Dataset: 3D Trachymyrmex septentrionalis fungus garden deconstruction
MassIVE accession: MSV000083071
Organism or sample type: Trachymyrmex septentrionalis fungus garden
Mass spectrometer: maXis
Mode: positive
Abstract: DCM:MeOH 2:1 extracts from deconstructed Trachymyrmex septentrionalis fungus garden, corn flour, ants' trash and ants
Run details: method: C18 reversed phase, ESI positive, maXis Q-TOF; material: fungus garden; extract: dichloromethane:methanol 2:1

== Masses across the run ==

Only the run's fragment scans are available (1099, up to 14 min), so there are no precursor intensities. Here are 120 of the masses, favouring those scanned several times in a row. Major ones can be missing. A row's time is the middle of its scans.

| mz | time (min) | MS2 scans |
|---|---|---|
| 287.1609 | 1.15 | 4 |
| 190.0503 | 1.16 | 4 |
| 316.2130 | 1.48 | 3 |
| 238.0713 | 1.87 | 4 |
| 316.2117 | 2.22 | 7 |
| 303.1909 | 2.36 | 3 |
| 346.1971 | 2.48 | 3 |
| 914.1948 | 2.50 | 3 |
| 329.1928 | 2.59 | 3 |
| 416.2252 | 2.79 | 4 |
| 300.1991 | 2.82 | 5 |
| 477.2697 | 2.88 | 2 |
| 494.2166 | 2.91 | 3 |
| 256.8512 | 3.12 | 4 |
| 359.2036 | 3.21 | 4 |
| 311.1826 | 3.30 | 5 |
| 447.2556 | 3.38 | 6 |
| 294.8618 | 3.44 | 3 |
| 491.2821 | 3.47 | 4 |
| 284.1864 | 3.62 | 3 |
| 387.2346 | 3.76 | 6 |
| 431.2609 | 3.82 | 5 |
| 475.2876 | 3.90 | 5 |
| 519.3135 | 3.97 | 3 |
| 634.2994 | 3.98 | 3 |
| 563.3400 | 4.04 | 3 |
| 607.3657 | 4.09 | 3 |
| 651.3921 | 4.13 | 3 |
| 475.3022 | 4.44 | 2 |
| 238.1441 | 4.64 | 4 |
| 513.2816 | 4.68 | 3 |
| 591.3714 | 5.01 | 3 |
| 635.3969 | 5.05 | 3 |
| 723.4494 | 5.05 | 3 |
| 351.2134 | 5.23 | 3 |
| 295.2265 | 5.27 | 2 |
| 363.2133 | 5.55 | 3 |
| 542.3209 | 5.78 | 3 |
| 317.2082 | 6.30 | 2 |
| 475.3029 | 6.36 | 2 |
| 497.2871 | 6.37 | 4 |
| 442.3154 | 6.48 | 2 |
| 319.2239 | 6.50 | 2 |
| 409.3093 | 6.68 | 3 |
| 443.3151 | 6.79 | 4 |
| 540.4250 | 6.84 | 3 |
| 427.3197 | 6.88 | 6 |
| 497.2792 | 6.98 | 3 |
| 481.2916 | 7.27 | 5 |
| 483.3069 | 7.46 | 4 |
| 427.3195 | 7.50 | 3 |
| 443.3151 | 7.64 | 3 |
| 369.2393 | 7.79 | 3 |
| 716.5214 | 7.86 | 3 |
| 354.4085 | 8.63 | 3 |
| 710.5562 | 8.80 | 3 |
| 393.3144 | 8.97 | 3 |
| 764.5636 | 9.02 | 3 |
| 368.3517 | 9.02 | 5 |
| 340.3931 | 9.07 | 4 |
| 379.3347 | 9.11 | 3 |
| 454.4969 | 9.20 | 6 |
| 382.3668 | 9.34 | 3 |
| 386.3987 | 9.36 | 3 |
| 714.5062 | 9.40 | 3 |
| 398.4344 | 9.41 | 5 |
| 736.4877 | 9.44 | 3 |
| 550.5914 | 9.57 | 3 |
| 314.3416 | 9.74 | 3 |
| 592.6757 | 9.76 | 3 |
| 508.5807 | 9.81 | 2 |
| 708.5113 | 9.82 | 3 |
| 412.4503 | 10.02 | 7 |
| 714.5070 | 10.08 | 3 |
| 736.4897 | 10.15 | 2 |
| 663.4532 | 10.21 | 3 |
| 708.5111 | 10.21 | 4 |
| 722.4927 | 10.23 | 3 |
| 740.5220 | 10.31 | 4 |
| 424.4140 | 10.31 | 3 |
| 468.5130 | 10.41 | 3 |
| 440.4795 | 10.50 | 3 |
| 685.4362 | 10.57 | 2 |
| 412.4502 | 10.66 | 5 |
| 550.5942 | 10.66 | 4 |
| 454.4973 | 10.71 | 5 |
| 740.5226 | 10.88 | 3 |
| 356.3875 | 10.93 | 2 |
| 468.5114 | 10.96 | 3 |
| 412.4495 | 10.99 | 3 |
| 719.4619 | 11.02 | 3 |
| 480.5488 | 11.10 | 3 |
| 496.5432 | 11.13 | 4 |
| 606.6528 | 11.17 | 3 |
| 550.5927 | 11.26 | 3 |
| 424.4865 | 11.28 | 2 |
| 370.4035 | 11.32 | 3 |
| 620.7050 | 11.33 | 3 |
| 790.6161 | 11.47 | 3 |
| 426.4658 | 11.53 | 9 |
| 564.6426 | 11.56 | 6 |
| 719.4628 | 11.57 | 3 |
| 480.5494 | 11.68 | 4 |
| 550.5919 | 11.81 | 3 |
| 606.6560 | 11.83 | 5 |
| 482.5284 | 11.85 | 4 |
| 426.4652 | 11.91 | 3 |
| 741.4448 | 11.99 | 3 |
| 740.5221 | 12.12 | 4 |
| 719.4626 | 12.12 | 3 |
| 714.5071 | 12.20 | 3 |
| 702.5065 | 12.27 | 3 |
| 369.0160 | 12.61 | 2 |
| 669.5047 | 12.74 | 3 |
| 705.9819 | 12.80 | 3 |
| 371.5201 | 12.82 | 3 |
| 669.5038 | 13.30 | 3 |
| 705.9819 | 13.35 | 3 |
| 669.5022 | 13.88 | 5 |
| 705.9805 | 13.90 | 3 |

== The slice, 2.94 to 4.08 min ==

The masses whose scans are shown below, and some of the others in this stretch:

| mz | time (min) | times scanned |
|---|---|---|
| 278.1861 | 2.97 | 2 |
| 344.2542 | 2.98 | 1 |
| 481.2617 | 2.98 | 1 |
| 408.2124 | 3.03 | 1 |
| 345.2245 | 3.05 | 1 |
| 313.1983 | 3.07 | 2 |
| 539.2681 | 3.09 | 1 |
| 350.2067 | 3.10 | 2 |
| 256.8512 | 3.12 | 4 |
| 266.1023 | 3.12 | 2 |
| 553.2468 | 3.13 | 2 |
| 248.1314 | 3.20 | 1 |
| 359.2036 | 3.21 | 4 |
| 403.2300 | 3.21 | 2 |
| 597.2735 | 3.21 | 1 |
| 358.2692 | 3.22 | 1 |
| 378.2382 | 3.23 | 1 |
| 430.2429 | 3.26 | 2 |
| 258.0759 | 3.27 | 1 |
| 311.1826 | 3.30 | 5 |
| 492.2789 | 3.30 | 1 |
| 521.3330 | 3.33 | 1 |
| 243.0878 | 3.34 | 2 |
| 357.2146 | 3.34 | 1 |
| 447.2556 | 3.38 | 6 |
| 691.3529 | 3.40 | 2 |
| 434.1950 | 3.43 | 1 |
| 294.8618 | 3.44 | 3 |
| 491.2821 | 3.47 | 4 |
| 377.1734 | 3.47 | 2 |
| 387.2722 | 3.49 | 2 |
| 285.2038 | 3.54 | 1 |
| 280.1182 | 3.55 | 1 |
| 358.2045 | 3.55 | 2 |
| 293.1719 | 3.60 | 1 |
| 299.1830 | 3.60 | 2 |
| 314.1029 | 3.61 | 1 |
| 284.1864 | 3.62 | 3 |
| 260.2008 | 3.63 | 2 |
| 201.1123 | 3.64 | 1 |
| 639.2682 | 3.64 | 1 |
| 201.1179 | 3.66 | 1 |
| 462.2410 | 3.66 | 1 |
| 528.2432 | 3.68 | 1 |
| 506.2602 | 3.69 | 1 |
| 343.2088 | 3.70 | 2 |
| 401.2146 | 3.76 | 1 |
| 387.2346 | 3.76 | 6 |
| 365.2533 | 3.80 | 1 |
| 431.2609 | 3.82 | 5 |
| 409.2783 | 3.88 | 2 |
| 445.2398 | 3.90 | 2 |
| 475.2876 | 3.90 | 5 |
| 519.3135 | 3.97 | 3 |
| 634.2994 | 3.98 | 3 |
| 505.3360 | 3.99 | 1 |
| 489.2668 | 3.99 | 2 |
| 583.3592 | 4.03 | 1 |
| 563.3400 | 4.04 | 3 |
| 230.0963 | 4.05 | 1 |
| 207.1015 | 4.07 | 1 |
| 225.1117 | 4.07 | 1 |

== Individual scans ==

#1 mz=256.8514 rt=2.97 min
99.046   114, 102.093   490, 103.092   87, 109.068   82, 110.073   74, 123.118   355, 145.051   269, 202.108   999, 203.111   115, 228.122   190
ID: No confident match or formula.

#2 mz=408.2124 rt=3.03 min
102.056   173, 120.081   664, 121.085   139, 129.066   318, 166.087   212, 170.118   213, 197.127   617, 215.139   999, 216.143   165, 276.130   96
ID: Tentatively Glu-Ile-Phe, CCC(C)C(NC(=O)C(N)CCC(=O)O)C(=O)NC(Cc1ccccc1)C(=O)O or a related isomer (C20H29N3O6, [M+H]+).
Candidates for C20H29N3O6 [M+H]+, with the chance of each: Glu-Ile-Phe, CCC(C)C(NC(=O)C(N)CCC(=O)O)C(=O)NC(Cc1ccccc1)C(=O)O: 0.22; Glu-Leu-Phe, CC(C)CC(NC(=O)C(N)CCC(=O)O)C(=O)NC(Cc1ccccc1)C(=O)O: 0.05; other: 0.73
Assigned peaks: 120.081: C8H10N+; 129.066: C5H9N2O2+; 166.087: C9H12NO2+; 170.118: C9H16NO2+; 215.139: C10H19N2O3+

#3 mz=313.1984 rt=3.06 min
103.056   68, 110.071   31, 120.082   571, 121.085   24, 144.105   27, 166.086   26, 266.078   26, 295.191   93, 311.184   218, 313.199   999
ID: Candidate ion formulas, none certain: C13H25N6O3+ 0.19. Losses from the precursor: H2O to 295.191. By mass alone: 110.071 C5H8N3+.

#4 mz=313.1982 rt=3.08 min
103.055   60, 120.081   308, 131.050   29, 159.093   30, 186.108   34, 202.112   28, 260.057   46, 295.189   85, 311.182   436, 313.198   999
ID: Losses from the precursor: H2O to 295.189. By mass alone: 120.081 C8H10N+, 103.055 C8H7+. Often a marker: 120.081 (phenylalanine immonium); isomers are possible.

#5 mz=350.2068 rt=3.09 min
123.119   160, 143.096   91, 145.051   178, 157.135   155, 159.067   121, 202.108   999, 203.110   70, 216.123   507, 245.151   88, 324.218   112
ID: Candidate ion formulas, none certain: C18H28N3O4+ 0.33. By mass alone: 157.135 C8H17N2O+.

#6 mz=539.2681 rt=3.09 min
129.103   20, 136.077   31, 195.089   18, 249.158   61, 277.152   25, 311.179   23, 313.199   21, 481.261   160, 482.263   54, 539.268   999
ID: By mass alone: 136.077 C8H10NO+. Often a marker: 136.077 (tyrosine immonium); isomers are possible.

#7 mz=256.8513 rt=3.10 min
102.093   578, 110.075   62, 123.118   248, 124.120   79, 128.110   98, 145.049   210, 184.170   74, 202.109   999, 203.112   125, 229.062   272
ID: Not annotated.

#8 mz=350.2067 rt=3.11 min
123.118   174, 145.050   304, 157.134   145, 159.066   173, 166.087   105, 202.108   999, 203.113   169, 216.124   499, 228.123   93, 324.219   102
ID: Candidate ion formulas, none certain: C18H28N3O4+ 0.21.

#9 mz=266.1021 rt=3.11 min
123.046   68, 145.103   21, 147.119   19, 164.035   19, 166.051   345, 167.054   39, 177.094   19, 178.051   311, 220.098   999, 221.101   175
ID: Likely formula C13H15NO5 ([M+H]+, ion C13H16NO5+).
Candidates for C13H15NO5 [M+H]+, with the chance of each: CC(C)C(C(=O)O)N1Cc2c(O)cc(O)cc2C1=O (in silico): 0.13; Meyeroguilline A, O=C(O)CCCCN1Cc2c(O)cc(O)cc2C1=O: 0.05; CCCC(C(=O)O)N1Cc2c(O)cc(O)cc2C1=O (in silico): 0.04; other: 0.78
Assigned peaks: 166.051: C8H8NO3+; 178.051: C9H8NO3+ loss of C4H8O2; 220.098: C12H14NO3+ loss of CH2O2

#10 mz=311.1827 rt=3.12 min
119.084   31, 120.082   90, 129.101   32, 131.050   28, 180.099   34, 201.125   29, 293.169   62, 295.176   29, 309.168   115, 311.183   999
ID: Not annotated.

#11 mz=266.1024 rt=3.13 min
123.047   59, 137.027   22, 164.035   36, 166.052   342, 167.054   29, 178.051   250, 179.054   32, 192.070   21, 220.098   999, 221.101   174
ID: Likely formula C13H15NO5 ([M+H]+, ion C13H16NO5+).
Candidates for C13H15NO5 [M+H]+, with the chance of each: CC(C)C(C(=O)O)N1Cc2c(O)cc(O)cc2C1=O (in silico): 0.13; Meyeroguilline A, O=C(O)CCCCN1Cc2c(O)cc(O)cc2C1=O: 0.05; CCCC(C(=O)O)N1Cc2c(O)cc(O)cc2C1=O (in silico): 0.04; other: 0.78
Assigned peaks: 166.052: C8H8NO3+; 178.051: C9H8NO3+ loss of C4H8O2; 220.098: C12H14NO3+ loss of CH2O2

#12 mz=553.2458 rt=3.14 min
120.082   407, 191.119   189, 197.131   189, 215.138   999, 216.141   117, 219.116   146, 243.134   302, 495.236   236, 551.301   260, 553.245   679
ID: By mass alone: 120.082 C8H10N+. Often a marker: 120.082 (phenylalanine immonium); isomers are possible.

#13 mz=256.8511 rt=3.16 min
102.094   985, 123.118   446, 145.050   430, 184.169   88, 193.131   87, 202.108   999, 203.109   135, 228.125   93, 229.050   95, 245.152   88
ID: Unknown.

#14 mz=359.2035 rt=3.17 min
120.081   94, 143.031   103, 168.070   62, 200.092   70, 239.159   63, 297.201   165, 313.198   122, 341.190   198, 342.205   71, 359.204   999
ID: Losses from the precursor: CH2O2 to 313.198. By mass alone: 120.081 C8H10N+. Often a marker: 120.081 (phenylalanine immonium); isomers are possible.

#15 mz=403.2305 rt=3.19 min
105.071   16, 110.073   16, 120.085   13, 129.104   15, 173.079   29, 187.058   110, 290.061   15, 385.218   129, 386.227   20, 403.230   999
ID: By mass alone: 129.104 C6H13N2O+.

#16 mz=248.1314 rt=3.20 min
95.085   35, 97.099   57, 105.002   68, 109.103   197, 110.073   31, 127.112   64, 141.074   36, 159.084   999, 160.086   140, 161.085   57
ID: Composition C11H22NO3S+; not identified further.
Assigned peaks: 105.002: C3H5O2S+; 127.112: C8H15O+; 159.084: C8H15OS+ loss of C3H7NO2

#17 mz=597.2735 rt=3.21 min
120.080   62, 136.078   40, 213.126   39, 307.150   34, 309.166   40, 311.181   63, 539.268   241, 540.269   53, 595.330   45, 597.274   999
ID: By mass alone: 120.080 C8H10N+. Often a marker: 120.080 (phenylalanine immonium); isomers are possible.

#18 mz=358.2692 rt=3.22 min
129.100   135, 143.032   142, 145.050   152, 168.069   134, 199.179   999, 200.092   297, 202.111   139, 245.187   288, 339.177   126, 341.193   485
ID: Composition C18H36N3O4+; not identified further. A better scan would help confirm this.

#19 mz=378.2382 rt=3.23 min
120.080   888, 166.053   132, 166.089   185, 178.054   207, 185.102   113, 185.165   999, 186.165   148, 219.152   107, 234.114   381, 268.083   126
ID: Tentatively Val-Ile-Phe, CCC(C)C(NC(=O)C(N)C(C)C)C(=O)NC(Cc1ccccc1)C(=O)O or a related isomer (C20H31N3O4, [M+H]+).
Candidates for C20H31N3O4 [M+H]+, with the chance of each: Val-Ile-Phe, CCC(C)C(NC(=O)C(N)C(C)C)C(=O)NC(Cc1ccccc1)C(=O)O: 0.14; Val-Leu-Phe, CC(C)CC(NC(=O)C(N)C(C)C)C(=O)NC(Cc1ccccc1)C(=O)O: 0.08; Leu-Val-Phe, CC(C)CC(N)C(=O)NC(C(=O)NC(Cc1ccccc1)C(=O)O)C(C)C: 0.07; Ile-Val-Phe, CCC(C)C(N)C(=O)NC(C(=O)NC(Cc1ccccc1)C(=O)O)C(C)C: 0.05; other: 0.66
Assigned peaks: 120.080: C8H10N+; 166.053: C11H6N2+•; 185.165: C10H21N2O+; 234.114: C13H16NO3+

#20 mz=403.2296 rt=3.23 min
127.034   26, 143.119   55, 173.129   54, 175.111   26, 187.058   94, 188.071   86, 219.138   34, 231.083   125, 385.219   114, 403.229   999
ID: Losses from the precursor: H2O to 385.219. By mass alone: 143.119 C7H15N2O+.

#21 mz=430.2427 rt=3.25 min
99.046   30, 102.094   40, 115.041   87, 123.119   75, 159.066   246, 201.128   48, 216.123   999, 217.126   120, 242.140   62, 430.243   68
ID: [M+H]+ of C21H35NO8, probably COC(=O)CCC(=O)OCCN1C(C)(C)CC(OC(=O)CCC(=O)OC)CC1(C)C.
Candidates for C21H35NO8 [M+H]+, with the chance of each: COC(=O)CCC(=O)OCCN1C(C)(C)CC(OC(=O)CCC(=O)OC)CC1(C)C: 0.78; other: 0.22
Assigned peaks: 159.066: C7H11O4+ (piece *CCOC(=O)CCC(=O)OC); 201.128: C14H17O+; 216.123: C10H18NO4+; 242.140: C12H20NO4+; 430.243: C21H36NO8+ (precursor)

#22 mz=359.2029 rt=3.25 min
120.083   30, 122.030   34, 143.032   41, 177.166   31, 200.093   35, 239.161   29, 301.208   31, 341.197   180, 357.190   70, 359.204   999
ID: [M+H]+ of C22H30O2S; best candidate, uncertain: CC(C)(CCCCCc1sccc1CCCc1ccccc1)C(=O)O.

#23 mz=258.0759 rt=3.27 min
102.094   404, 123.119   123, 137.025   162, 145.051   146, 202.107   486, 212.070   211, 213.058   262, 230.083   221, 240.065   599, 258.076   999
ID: Best ion formula, uncertain: C14H12NO4+. A better scan would help confirm this.

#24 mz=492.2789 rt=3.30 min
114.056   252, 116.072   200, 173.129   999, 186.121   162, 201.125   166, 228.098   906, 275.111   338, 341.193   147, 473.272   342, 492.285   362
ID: By mass alone: 116.072 C5H10NO2+, 114.056 C5H8NO2+.

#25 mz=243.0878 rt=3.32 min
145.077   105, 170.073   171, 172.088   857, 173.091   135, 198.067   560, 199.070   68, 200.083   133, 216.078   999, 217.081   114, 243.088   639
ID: Neutral formula C12H10N4O2 ([M+H]+); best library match lumichrome, SMILES Cc1cc2nc3[nH]c(=O)[nH]c(=O)c3nc2cc1C.
Assigned peaks: 145.077: C9H9N2+ loss of C3H2N2O2; 170.073: C10H8N3+ loss of C2H3NO2; 172.088: C10H10N3+ loss of C2HNO2; 198.067: C11H8N3O+ loss of CH3NO; 200.083: C11H10N3O+ loss of HNCO; 216.078: C11H10N3O2+ loss of HCN; 243.088: C12H11N4O2+ (precursor)

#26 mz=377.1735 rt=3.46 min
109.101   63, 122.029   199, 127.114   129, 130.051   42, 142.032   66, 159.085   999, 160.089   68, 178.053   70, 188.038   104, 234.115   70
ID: Likely formula C16H28N2O6S ([M+H]+, ion C16H29N2O6S+).
Candidates for C16H28N2O6S [M+H]+, with the chance of each: CCCCCC(=O)CCSCC(NC(=O)CCC(N)C(=O)O)C(=O)O (in silico): 0.19; other: 0.81
Assigned peaks: 109.101: C8H13+; 130.051: C5H8NO3+; 142.032: C6H8NOS+; 159.085: C8H15OS+; 178.053: C6H12NO3S+; 188.038: C7H10NO3S+; 234.115: C10H20NO3S+

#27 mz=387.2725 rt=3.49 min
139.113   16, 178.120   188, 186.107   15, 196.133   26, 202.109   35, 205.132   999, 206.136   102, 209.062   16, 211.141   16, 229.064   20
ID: Composition C20H36N4NaO2+; not identified further.
Assigned peaks: 178.120: C9H17NNaO+; 205.132: C10H18N2NaO+

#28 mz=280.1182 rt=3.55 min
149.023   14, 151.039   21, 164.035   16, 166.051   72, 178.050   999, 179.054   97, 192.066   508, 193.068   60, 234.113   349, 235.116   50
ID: Likely formula C14H17NO5 ([M+H]+, ion C14H18NO5+). Likely class: Carboxylic acids and derivatives.
Candidates for C14H17NO5 [M+H]+, with the chance of each: CC(C)CC(C(=O)O)N1Cc2c(O)cc(O)cc2C1=O (in silico): 0.22; other: 0.78
Assigned peaks: 166.051: C8H8NO3+; 178.050: C9H8NO3+; 192.066: C10H10NO3+ loss of C4H8O2; 234.113: C13H16NO3+ loss of CH2O2

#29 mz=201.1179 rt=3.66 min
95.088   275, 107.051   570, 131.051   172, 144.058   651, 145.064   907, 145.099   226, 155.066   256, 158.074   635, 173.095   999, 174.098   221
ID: No confident match or formula.

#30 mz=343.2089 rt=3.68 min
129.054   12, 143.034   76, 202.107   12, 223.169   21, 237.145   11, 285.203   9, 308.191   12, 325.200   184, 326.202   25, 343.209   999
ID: Likely formula C16H32O6 ([M+Na]+, ion C16H32NaO6+).
Assigned peaks: 129.054: C6H9O3+; 143.034: C6H7O4+; 237.145: C12H22NaO3+; 285.203: C14H30NaO4+ loss of C2H2O2; 325.200: C16H30NaO5+ loss of H2O; 343.209: C16H32NaO6+ (precursor)

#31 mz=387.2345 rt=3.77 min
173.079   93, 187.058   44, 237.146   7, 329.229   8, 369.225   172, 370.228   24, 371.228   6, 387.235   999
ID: Likely formula C18H36O7 ([M+Na]+, ion C18H36NaO7+).
Assigned peaks: 173.079: C6H14NaO4+; 187.058: C6H12NaO5+; 237.146: C12H22NaO3+; 329.229: C16H34NaO5+ loss of C2H2O2; 369.225: C18H34NaO6+ loss of H2O; 387.235: C18H36NaO7+ (precursor)

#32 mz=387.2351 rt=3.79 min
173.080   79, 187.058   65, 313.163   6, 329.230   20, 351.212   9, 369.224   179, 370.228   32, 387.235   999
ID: Likely formula C18H36O7 ([M+Na]+, ion C18H36NaO7+).
Assigned peaks: 187.058: C6H12NaO5+; 329.230: C16H34NaO5+ loss of C2H2O2; 369.224: C18H34NaO6+ loss of H2O; 387.235: C18H36NaO7+ (precursor)

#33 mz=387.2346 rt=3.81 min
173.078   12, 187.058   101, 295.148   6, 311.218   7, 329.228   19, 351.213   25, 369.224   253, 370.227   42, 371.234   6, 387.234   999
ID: Likely formula C18H36O7 ([M+Na]+, ion C18H36NaO7+).
Assigned peaks: 173.078: C6H14NaO4+; 187.058: C6H12NaO5+; 369.224: C18H34NaO6+ loss of H2O; 387.234: C18H36NaO7+ (precursor)

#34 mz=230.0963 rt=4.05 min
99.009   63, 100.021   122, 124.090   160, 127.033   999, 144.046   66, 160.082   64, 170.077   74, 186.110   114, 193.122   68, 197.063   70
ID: Composition C9H16N3O2S+; not identified further.
Assigned peaks: 100.021: C4H6NS+; 127.033: C5H7N2S+

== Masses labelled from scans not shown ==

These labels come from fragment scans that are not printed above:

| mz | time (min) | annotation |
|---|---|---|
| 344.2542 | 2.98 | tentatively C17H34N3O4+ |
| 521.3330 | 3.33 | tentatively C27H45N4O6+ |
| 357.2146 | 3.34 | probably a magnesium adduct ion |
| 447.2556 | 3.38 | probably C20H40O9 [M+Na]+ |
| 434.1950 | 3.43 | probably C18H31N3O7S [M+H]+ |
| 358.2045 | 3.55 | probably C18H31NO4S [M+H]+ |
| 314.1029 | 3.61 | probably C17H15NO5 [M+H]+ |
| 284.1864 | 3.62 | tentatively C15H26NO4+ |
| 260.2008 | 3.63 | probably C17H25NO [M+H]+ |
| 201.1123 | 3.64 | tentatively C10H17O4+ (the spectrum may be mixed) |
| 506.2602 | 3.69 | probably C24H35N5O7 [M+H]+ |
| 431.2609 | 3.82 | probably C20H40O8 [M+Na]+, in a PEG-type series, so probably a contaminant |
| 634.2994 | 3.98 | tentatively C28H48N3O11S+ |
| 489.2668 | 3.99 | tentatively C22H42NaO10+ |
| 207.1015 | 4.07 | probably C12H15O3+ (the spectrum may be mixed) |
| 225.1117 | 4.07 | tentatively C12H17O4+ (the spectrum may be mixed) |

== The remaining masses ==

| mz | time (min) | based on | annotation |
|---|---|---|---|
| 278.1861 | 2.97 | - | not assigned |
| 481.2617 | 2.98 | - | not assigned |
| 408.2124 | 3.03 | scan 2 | tentatively Glu-Ile-Phe or an isomer, C20H29N3O6 [M+H]+ |
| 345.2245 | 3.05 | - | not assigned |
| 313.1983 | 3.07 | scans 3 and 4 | not assigned |
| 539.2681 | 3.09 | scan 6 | not assigned |
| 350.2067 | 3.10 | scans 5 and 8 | not assigned |
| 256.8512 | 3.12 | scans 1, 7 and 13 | not assigned |
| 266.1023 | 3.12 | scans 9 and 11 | probably C13H15NO5 [M+H]+ |
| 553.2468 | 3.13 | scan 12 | not assigned |
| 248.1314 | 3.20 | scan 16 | C11H22NO3S+ |
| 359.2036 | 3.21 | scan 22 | tentatively CC(C)(CCCCCc1sccc1CCCc1ccccc1)C(=O)O, C22H30O2S [M+H]+ |
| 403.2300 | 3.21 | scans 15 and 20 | not assigned |
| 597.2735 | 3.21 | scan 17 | not assigned |
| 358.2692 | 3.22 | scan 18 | probably C18H36N3O4+ |
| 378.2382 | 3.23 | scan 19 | tentatively Val-Ile-Phe or an isomer, C20H31N3O4 [M+H]+ |
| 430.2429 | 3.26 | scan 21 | likely COC(=O)CCC(=O)OCCN1C(C)(C)CC(OC(=O)CCC(=O)OC)CC1(C)C, C21H35NO8 [M+H]+, usually a lab contaminant |
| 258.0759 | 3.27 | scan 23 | tentatively C14H12NO4+ |
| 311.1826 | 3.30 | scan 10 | not assigned |
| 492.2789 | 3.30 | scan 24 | not assigned |
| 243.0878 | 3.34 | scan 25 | putatively lumichrome, C12H10N4O2 [M+H]+ |
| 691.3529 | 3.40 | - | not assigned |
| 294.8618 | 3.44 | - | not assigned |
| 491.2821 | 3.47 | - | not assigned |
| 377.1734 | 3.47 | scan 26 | probably C16H28N2O6S [M+H]+ |
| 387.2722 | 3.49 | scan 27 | C20H36N4NaO2+ |
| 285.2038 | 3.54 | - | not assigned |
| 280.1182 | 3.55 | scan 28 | probably C14H17NO5 [M+H]+ |
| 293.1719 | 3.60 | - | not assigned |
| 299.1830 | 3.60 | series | probably a PEG-type polymer or detergent, in a series 44.026 Da apart in neutral mass |
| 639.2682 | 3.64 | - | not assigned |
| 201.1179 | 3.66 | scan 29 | not assigned |
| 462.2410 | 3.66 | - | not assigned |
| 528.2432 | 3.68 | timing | probably [M+Na]+ of the molecule that gives 506.2602 (C24H35N5O7) |
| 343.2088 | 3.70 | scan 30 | probably C16H32O6 [M+Na]+, in a PEG-type series, so probably a contaminant |
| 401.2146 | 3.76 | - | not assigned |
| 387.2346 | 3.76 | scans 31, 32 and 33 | probably C18H36O7 [M+Na]+, in a PEG-type series, so probably a contaminant |
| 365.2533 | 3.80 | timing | probably [M+H]+ of the molecule that gives 387.2346 (C18H36O7), in a PEG-type series, so probably a contaminant |
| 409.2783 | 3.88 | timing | probably [M+H]+ of the molecule that gives 431.2609 (C20H40O8), in a PEG-type series, so probably a contaminant |
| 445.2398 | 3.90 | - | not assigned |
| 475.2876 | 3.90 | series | probably a PEG-type polymer or detergent, in a series 44.026 Da apart in neutral mass |
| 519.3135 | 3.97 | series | probably a PEG-type polymer or detergent, in a series 44.026 Da apart in neutral mass |
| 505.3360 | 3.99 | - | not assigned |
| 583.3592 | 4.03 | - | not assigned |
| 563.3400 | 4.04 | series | probably a PEG-type polymer or detergent, in a series 44.026 Da apart in neutral mass |
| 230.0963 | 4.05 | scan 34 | C9H16N3O2S+ |

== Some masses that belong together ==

- At 3.69 min, 2 masses probably come from one molecule, C24H35N5O7: 506.2602 [M+H]+ and 528.2432 [M+Na]+.
- At 3.76 min, 2 masses probably come from one molecule, C18H36O7, in a PEG-type series, so probably a contaminant: 387.2346 [M+Na]+ and 365.2533 [M+H]+.
- At 3.82 min, 2 masses probably come from one molecule, C20H40O8, in a PEG-type series, so probably a contaminant: 431.2609 [M+Na]+ and 409.2783 [M+H]+.